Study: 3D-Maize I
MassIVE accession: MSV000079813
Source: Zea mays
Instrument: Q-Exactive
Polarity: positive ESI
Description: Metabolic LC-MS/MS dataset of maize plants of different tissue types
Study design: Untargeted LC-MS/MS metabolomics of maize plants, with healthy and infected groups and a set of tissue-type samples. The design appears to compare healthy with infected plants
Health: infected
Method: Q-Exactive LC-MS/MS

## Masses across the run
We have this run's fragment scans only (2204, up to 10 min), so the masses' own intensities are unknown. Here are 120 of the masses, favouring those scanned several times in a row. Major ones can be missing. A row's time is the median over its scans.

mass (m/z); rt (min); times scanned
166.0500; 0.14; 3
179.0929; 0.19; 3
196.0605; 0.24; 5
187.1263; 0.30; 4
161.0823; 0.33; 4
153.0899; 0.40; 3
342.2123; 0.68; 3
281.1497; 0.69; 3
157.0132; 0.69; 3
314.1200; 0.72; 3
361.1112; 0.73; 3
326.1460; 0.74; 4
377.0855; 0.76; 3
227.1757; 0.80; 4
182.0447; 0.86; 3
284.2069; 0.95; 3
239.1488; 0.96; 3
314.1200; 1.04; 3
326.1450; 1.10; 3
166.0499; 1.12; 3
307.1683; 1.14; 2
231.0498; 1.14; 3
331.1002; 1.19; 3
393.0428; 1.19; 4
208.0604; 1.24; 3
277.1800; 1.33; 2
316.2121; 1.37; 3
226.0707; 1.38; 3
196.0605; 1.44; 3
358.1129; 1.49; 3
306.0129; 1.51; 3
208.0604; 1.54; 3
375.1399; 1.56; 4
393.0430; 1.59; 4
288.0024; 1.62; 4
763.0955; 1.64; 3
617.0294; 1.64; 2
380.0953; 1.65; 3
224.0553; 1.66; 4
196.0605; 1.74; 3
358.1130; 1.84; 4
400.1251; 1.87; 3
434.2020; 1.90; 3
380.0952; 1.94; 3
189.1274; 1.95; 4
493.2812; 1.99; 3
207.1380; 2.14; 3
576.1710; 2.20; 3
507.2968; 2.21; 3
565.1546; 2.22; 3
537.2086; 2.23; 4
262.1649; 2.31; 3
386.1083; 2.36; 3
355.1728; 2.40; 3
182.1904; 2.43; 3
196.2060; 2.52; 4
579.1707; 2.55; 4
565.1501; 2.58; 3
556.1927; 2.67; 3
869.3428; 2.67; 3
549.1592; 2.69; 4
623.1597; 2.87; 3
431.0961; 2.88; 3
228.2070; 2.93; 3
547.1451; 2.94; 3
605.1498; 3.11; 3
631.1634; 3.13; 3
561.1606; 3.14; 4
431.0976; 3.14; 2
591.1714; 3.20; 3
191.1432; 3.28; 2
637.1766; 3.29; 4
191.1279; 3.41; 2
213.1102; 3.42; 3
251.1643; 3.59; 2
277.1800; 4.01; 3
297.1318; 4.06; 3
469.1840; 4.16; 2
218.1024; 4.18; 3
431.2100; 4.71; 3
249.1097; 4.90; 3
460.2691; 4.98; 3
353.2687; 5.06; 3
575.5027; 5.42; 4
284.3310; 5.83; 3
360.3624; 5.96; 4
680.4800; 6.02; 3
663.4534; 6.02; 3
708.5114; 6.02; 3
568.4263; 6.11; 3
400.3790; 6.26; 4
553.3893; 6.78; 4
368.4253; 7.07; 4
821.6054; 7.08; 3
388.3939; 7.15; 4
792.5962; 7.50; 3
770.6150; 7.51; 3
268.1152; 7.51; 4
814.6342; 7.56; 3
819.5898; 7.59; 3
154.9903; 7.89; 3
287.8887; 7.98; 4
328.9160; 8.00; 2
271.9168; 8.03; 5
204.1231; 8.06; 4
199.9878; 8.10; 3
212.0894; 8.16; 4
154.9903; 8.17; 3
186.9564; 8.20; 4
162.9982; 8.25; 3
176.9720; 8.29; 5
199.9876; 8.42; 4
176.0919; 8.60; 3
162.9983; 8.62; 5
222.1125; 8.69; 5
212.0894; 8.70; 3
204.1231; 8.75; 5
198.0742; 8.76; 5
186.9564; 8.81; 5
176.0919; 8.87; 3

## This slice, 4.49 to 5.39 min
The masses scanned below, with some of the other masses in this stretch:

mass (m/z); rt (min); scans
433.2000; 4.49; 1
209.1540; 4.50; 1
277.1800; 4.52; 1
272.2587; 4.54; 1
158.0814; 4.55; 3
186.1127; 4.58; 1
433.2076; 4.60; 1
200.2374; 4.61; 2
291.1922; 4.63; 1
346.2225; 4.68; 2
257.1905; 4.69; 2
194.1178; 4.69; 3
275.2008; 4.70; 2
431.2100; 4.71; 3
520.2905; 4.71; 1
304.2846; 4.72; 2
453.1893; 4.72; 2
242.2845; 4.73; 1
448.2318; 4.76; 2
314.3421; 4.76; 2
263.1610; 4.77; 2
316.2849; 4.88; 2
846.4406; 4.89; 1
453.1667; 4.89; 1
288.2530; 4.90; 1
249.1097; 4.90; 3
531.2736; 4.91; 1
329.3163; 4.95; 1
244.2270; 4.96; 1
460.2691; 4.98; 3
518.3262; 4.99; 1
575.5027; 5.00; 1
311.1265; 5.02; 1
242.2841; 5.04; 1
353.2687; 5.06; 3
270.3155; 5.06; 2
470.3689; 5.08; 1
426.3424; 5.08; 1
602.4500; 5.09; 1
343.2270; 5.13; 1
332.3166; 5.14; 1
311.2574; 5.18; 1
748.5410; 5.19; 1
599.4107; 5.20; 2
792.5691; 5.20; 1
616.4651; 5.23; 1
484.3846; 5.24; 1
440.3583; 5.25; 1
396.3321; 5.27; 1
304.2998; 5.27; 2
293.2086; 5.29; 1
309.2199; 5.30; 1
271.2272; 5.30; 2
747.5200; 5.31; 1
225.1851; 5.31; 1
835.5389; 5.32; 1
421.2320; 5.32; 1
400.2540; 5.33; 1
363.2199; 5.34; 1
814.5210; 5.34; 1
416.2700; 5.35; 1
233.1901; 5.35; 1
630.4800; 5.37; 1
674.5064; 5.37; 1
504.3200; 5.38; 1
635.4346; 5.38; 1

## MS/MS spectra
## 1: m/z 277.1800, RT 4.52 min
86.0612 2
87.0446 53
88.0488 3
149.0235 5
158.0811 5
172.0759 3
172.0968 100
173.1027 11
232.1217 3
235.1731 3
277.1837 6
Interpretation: Best ion formula, uncertain: C17H25O3+. A better scan would help confirm this. Some main peaks are unassigned, so the spectrum may be mixed.

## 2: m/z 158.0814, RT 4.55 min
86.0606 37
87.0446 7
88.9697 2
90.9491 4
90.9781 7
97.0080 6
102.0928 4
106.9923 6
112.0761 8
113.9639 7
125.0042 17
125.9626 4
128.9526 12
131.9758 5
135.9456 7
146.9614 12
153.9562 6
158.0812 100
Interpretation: Ion formula C7H12NO3+; adduct and structure open. This ion alone may not settle the call.

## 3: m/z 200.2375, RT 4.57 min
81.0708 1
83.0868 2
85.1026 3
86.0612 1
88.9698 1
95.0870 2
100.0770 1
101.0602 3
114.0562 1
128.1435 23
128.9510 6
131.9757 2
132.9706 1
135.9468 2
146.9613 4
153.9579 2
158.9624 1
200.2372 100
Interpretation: Best ion formula, uncertain: C13H30N+. The call may need more than this one scan.
Annotated peaks: 128.1435: C8H18N+; 200.2372: C13H30N+ precursor

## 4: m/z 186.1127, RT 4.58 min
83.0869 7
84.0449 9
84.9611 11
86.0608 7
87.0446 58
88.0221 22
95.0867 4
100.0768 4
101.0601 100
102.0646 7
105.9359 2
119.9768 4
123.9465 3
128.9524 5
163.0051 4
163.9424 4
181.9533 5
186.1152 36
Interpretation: Best ion formula, uncertain: C9H16NO3+.
Annotated peaks: 84.0449: C4H6NO+; 86.0608: C4H8NO+; 87.0446: C4H7O2+; 101.0601: C5H9O2+

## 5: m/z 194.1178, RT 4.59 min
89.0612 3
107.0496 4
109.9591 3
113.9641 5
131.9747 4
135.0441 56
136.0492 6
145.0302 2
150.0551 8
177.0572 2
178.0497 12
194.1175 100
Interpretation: C11H16NO2+; most likely C11H15NO2 as [M+H]+. No structure assigned.
Annotated peaks: 107.0496: C7H7O+; 135.0441: C8H7O2+; 150.0551: C8H8NO2+; 194.1175: C11H16NO2+ precursor

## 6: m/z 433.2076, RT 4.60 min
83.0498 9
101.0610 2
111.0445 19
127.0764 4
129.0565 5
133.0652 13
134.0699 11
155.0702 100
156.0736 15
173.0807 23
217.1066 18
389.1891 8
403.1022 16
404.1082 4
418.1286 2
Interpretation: Best ion formula, uncertain: C20H33O10+.
Candidates for C20H32O10 [M+H]+, with the chance of each: 1,4,7,14,17,20-hexaoxacyclohexacosane-8,13,21,26-tetrone, O=C1CCCCC(=O)OCCOCCOC(=O)CCCCC(=O)OCCOCCO1: 0.49; not listed: 0.51
Annotated peaks: 83.0498: C5H7O+; 111.0445: C6H7O2+; 127.0764: C7H11O2+; 133.0652: C9H9O+; 155.0702: C8H11O3+; 173.0807: C8H13O4+; 217.1066: C10H17O5+

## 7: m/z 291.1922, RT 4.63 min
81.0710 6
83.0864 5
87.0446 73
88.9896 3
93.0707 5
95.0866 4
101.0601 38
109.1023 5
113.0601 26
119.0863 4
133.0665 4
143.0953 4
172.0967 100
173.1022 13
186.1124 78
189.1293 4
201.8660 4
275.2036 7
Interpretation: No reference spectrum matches. Ranked ion formulas (unconfirmed): C13H27N2O5+ 0.24. By mass alone: 113.0601 C6H9O2+, 101.0601 C5H9O2+, 87.0446 C4H7O2+, 83.0864 C6H11+.

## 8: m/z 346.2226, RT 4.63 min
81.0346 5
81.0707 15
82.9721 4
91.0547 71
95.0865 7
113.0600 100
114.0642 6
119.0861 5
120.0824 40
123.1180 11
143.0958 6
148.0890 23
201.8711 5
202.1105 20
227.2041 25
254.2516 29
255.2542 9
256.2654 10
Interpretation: C17H32NO6+; most likely C17H28O6 as [M+NH4]+. No structure assigned.
Candidates for C17H28O6 [M+NH4]+, with the chance of each: C=C(C)C(=O)OCCOCCCCCOCCOC(=O)C(=C)C (in silico): 0.08; C=C(C)C(=O)OCCOCC(C)(C)COCCOC(=O)C(=C)C: 0.03; not listed: 0.89
Annotated peaks: 81.0707: C6H9+; 91.0547: C7H7+; 95.0865: C7H11+; 113.0600: C6H9O2+; 119.0861: C9H11+; 148.0890: C10H12O+•

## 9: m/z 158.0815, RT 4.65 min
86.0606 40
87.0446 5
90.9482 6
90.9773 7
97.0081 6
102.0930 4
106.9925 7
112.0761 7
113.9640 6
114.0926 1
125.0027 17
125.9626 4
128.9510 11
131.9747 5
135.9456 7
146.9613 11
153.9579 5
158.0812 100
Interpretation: Likely inorganic or metal-containing ion. A better scan would help confirm this.

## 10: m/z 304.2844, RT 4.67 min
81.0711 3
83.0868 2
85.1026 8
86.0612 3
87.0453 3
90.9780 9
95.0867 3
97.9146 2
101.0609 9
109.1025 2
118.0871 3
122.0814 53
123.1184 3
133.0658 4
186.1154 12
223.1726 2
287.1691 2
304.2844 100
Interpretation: Best ion formula, uncertain: C17H38NO3+. A better scan would help confirm this.
Annotated peaks: 118.0871: C5H12NO2+; 122.0814: C4H12NO3+; 304.2844: C17H38NO3+ precursor

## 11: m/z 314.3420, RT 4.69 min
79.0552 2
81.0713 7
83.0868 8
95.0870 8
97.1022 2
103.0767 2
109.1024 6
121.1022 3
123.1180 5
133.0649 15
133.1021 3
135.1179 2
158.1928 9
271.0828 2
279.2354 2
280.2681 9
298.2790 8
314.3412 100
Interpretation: Best ion formula, uncertain: C20H44NO+. A better scan would help confirm this.

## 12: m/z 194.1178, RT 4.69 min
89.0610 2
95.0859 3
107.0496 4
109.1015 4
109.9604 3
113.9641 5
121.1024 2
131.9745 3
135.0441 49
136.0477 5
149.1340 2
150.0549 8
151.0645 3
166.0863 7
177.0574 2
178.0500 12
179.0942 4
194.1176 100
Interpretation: C11H16NO2+; most likely C11H15NO2 as [M+H]+. No structure assigned.
Annotated peaks: 95.0859: C7H11+; 107.0496: C7H7O+; 109.1015: C8H13+; 135.0441: C8H7O2+; 150.0549: C8H8NO2+; 166.0863: C9H12NO2+; 194.1176: C11H16NO2+ precursor

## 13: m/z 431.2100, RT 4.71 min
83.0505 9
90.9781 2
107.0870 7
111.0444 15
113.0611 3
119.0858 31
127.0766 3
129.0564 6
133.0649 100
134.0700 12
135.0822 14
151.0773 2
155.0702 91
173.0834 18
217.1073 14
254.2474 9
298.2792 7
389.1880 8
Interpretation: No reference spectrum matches. Formula: undetermined. By mass alone: 119.0858 C9H11+, 111.0444 C6H7O2+.

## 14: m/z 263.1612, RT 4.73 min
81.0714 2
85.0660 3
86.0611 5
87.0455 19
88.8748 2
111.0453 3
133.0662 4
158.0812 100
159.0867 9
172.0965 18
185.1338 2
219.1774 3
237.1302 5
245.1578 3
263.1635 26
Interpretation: Best ion formula, uncertain: C11H23N2O5+. A better scan would help confirm this.
Annotated peaks: 86.0611: C4H8NO+; 158.0812: C7H12NO3+; 172.0965: C8H14NO3+; 263.1635: C11H23N2O5+ precursor

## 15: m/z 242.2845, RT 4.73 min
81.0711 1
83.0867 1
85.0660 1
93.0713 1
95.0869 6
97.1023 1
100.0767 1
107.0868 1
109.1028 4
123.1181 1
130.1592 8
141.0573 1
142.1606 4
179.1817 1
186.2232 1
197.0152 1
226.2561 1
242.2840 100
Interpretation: Best ion formula, uncertain: C16H36N+.

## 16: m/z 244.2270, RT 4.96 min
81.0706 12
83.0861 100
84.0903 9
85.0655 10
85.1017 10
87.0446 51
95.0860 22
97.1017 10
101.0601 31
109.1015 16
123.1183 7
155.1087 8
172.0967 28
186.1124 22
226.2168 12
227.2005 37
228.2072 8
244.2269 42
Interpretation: Ion formula C14H30NO2+; adduct and structure open.
Annotated peaks: 81.0706: C6H9+; 83.0861: C6H11+; 85.0655: C5H9O+; 85.1017: C6H13+; 87.0446: C4H7O2+; 95.0860: C7H11+; 97.1017: C7H13+; 101.0601: C5H9O2+; 109.1015: C8H13+; 226.2168: C14H28NO+; 227.2005: C14H27O2+; 244.2269: C14H30NO2+ precursor

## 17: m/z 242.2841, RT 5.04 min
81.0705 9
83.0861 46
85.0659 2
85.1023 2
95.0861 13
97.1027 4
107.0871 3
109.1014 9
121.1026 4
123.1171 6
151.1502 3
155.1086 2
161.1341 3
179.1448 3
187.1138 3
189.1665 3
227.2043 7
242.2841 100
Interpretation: Ion formula C16H36N+; adduct and structure open. Class: Organonitrogen compounds.
Annotated peaks: 83.0861: C6H11+; 242.2841: C16H36N+ precursor

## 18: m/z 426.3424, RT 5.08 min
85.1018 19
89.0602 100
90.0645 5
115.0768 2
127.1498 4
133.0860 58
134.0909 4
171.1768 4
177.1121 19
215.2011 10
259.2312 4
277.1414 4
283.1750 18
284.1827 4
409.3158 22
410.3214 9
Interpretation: C21H48NO7+; most likely C21H44O7 as [M+NH4]+. No structure assigned.
Candidates for C21H44O7 [M+NH4]+, with the chance of each: CCCCCCCCCOCCOCCOCCOCCOCCOCCO: 0.49; not listed: 0.51
Annotated peaks: 85.1018: C6H13+; 89.0602: C4H9O2+; 133.0860: C6H13O3+; 177.1121: C8H17O4+; 215.2011: C13H27O2+; 283.1750: C12H27O7+; 409.3158: C21H45O7+

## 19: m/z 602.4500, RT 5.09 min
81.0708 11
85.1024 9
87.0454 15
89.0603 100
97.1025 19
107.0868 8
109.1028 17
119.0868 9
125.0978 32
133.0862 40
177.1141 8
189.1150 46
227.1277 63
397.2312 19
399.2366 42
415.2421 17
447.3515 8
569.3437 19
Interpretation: Best ion formula, uncertain: C29H64NO11+. Class: Organooxygen compounds. A better scan would help confirm this.
Annotated peaks: 81.0708: C6H9+; 89.0603: C4H9O2+; 133.0862: C6H13O3+; 189.1150: C12H15NO+•; 227.1277: C12H19O4+

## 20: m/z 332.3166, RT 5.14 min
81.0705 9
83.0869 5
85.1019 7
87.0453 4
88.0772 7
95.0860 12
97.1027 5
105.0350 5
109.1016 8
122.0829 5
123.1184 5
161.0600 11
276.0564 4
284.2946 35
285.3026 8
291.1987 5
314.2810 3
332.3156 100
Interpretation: Ion formula C19H42NO3+; adduct and structure open.
Annotated peaks: 81.0705: C6H9+; 85.1019: C6H13+; 95.0860: C7H11+; 109.1016: C8H13+; 284.2946: C18H38NO+; 332.3156: C19H42NO3+ precursor

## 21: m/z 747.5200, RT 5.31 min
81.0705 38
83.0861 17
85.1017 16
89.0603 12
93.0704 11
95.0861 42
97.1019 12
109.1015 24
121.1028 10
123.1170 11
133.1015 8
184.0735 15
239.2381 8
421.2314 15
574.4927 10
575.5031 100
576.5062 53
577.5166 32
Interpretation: C40H76O10P+; most likely C40H75O10P as [M+H]+. No structure assigned. Class: Glycerophospholipids.
Annotated peaks: 81.0705: C6H9+; 83.0861: C6H11+; 85.1017: C6H13+; 93.0704: C7H9+; 95.0861: C7H11+; 97.1019: C7H13+; 109.1015: C8H13+; 123.1170: C9H15+; 133.1015: C10H13+; 239.2381: C16H31O+; 575.5031: C37H67O4+

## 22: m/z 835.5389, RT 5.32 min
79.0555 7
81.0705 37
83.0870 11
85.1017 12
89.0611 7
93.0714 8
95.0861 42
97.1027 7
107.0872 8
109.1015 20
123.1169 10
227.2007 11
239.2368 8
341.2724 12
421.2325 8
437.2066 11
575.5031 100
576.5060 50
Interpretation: C43H80O13P+; most likely C43H79O13P as [M+H]+. No structure assigned.
Annotated peaks: 81.0705: C6H9+; 85.1017: C6H13+; 95.0861: C7H11+; 109.1015: C8H13+; 123.1169: C9H15+; 227.2007: C14H27O2+; 239.2368: C16H31O+; 575.5031: C37H67O4+

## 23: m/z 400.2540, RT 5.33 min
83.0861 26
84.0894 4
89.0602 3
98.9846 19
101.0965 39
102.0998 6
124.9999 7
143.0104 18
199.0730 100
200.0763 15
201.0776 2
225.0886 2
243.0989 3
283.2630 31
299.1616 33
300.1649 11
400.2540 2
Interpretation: Tentatively Tri(butoxyethyl)phosphate, CCCCOCCOP(=O)(OCCOCCCC)OCCOCCCC (C18H39O7P, [M+H]+). Class: Organic phosphoric acids and derivatives. The selected precursor is its M+1 isotope peak.

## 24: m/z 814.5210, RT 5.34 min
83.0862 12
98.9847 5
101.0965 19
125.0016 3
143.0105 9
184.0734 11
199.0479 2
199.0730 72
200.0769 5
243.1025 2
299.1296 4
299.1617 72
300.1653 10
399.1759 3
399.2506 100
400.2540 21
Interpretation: Likely Tri(butoxyethyl)phosphate, CCCCOCCOP(=O)(OCCOCCCC)OCCOCCCC (C18H39O7P, [2M+NH4]+). This ion alone may not settle the call.
Annotated peaks: 83.0862: C6H11+; 98.9847: H4O4P+; 101.0965: C6H13O+ from *CCOCCCC; 143.0105: C2H8O5P+; 184.0734: C5H15NO4P+; 199.0730: C6H16O5P+; 299.1617: C12H28O6P+ from *OP(=O)(OCCOCCCC)OCCOCCCC; 399.2506: C18H40O7P+

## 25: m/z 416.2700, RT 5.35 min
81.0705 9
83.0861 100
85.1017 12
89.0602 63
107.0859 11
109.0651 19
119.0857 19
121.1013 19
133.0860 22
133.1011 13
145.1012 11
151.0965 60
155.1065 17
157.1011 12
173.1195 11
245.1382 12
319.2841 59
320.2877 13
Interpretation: [M+NH4]+ of C18H38O7S; a weak lead is 2-[2-(2-dodecoxyethoxy)ethoxy]ethyl hydrogen sulfate, CCCCCCCCCCCCOCCOCCOCCOS(=O)(=O)O or something close to it. A better scan would help confirm this.
Annotated peaks: 81.0705: C6H9+; 83.0861: C6H11+; 85.1017: C6H13+; 89.0602: C4H9O2+; 107.0859: C8H11+; 109.0651: C7H9O+; 119.0857: C9H11+; 121.1013: C9H13+; 133.0860: C6H13O3+; 133.1011: C10H13+; 145.1012: C11H13+; 151.0965: C6H15O4+; 155.1065: C9H15O2+; 157.1011: C12H13+; 173.1195: C12H15N+•; 319.2841: C18H39O4+

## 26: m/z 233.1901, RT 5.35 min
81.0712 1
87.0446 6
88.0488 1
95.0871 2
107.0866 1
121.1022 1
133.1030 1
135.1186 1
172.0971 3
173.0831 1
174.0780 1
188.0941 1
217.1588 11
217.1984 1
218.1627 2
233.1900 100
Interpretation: Ion formula C16H25O+; adduct and structure open.

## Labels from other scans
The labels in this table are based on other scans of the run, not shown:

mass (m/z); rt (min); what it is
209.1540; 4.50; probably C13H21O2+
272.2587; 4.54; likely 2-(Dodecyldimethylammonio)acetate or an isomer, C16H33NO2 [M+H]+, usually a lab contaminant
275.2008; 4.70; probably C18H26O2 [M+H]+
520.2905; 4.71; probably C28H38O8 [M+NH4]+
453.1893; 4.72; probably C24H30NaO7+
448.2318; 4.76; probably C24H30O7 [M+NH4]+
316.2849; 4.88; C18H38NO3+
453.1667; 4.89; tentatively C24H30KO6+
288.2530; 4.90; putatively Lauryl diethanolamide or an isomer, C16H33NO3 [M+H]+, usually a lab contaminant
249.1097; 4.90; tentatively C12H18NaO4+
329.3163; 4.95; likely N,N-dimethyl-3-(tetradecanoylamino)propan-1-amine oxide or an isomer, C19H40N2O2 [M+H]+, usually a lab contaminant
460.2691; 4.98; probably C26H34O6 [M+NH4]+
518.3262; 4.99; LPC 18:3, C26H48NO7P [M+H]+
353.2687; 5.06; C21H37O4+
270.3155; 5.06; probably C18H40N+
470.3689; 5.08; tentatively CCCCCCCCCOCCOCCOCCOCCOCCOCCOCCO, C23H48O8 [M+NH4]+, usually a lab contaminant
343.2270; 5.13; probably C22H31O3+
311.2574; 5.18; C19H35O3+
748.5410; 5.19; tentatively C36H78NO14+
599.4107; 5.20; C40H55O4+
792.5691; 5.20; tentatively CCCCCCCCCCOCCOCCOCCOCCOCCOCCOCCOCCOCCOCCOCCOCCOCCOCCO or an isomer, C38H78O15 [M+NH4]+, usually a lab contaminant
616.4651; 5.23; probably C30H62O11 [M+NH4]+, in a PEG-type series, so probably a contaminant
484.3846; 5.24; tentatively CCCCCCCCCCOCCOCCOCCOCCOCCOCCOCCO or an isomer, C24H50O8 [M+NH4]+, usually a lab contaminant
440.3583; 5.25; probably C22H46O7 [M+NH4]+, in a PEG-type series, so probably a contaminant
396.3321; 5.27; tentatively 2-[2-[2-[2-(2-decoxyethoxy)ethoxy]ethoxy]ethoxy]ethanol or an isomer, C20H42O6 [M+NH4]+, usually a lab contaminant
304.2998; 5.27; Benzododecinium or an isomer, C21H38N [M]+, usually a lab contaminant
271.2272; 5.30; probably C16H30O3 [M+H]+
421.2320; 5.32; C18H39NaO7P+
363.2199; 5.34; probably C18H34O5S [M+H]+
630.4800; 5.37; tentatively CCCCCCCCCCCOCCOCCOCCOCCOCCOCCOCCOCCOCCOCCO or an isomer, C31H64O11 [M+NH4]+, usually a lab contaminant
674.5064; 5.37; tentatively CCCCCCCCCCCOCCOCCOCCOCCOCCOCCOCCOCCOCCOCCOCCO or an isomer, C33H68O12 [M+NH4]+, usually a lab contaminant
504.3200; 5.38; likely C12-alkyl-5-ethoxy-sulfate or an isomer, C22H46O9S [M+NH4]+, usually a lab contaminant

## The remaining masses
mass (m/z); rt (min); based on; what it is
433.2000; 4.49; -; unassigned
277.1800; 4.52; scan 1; tentatively C17H25O3+ (the spectrum may be mixed)
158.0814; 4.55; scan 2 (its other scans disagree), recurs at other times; probably C7H12NO3+ (perhaps background, or a peak's tail)
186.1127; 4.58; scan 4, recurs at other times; tentatively C9H16NO3+ (perhaps background, or a peak's tail)
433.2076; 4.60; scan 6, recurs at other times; tentatively C20H33O10+ (perhaps background, or a peak's tail)
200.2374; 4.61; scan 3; tentatively C13H30N+
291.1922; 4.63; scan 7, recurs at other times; unassigned (perhaps background, or a peak's tail)
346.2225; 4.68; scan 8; probably C17H28O6 [M+NH4]+
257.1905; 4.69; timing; probably [M+H-H2O]+ of the molecule that gives 275.2008 (C18H26O2)
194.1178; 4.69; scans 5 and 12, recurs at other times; probably C11H15NO2 [M+H]+ (perhaps background, or a peak's tail)
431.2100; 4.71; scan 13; unassigned
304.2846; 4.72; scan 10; tentatively C17H38NO3+
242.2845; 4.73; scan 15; tentatively C16H36N+
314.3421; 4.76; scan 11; tentatively C20H44NO+
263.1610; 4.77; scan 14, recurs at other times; tentatively C11H23N2O5+ (perhaps background, or a peak's tail)
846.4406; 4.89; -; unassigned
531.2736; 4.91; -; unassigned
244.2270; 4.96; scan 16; C14H30NO2+
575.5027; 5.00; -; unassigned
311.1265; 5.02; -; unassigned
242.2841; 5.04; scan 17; C16H36N+
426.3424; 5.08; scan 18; probably C21H44O7 [M+NH4]+
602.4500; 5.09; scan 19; tentatively C29H64NO11+
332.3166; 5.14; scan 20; C19H42NO3+
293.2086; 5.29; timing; probably [M+Na]+ of the molecule that gives 271.2272 (C16H30O3)
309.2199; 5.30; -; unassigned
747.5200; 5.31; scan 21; probably C40H75O10P [M+H]+
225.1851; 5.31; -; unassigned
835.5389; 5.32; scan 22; probably C43H79O13P [M+H]+
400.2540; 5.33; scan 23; perhaps an isotope peak of C18H40O7P+
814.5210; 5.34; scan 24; likely Tri(butoxyethyl)phosphate, C18H39O7P [2M+NH4]+, usually a lab contaminant
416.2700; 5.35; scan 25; tentatively 2-[2-(2-dodecoxyethoxy)ethoxy]ethyl hydrogen sulfate or an isomer, C18H38O7S [M+NH4]+, usually a lab contaminant
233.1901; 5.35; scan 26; probably C16H25O+
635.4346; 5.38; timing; probably [M+Na]+ of the molecule that gives 630.4800 (tentatively CCCCCCCCCCCOCCOCCOCCOCCOCCOCCOCCOCCOCCOCCO or an isomer), usually a lab contaminant

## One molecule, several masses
- At 4.70 min, 2 masses probably come from one molecule, C18H26O2: 275.2008 [M+H]+ and 257.1905 [M+H-H2O]+.
- At 5.30 min, 2 masses probably come from one molecule, C16H30O3: 271.2272 [M+H]+ and 293.2086 [M+Na]+.
- At 5.37 min, 2 masses probably come from one molecule, tentatively CCCCCCCCCCCOCCOCCOCCOCCOCCOCCOCCOCCOCCOCCO or an isomer (C31H64O11), usually a lab contaminant: 630.4800 [M+NH4]+ and 635.4346 [M+Na]+.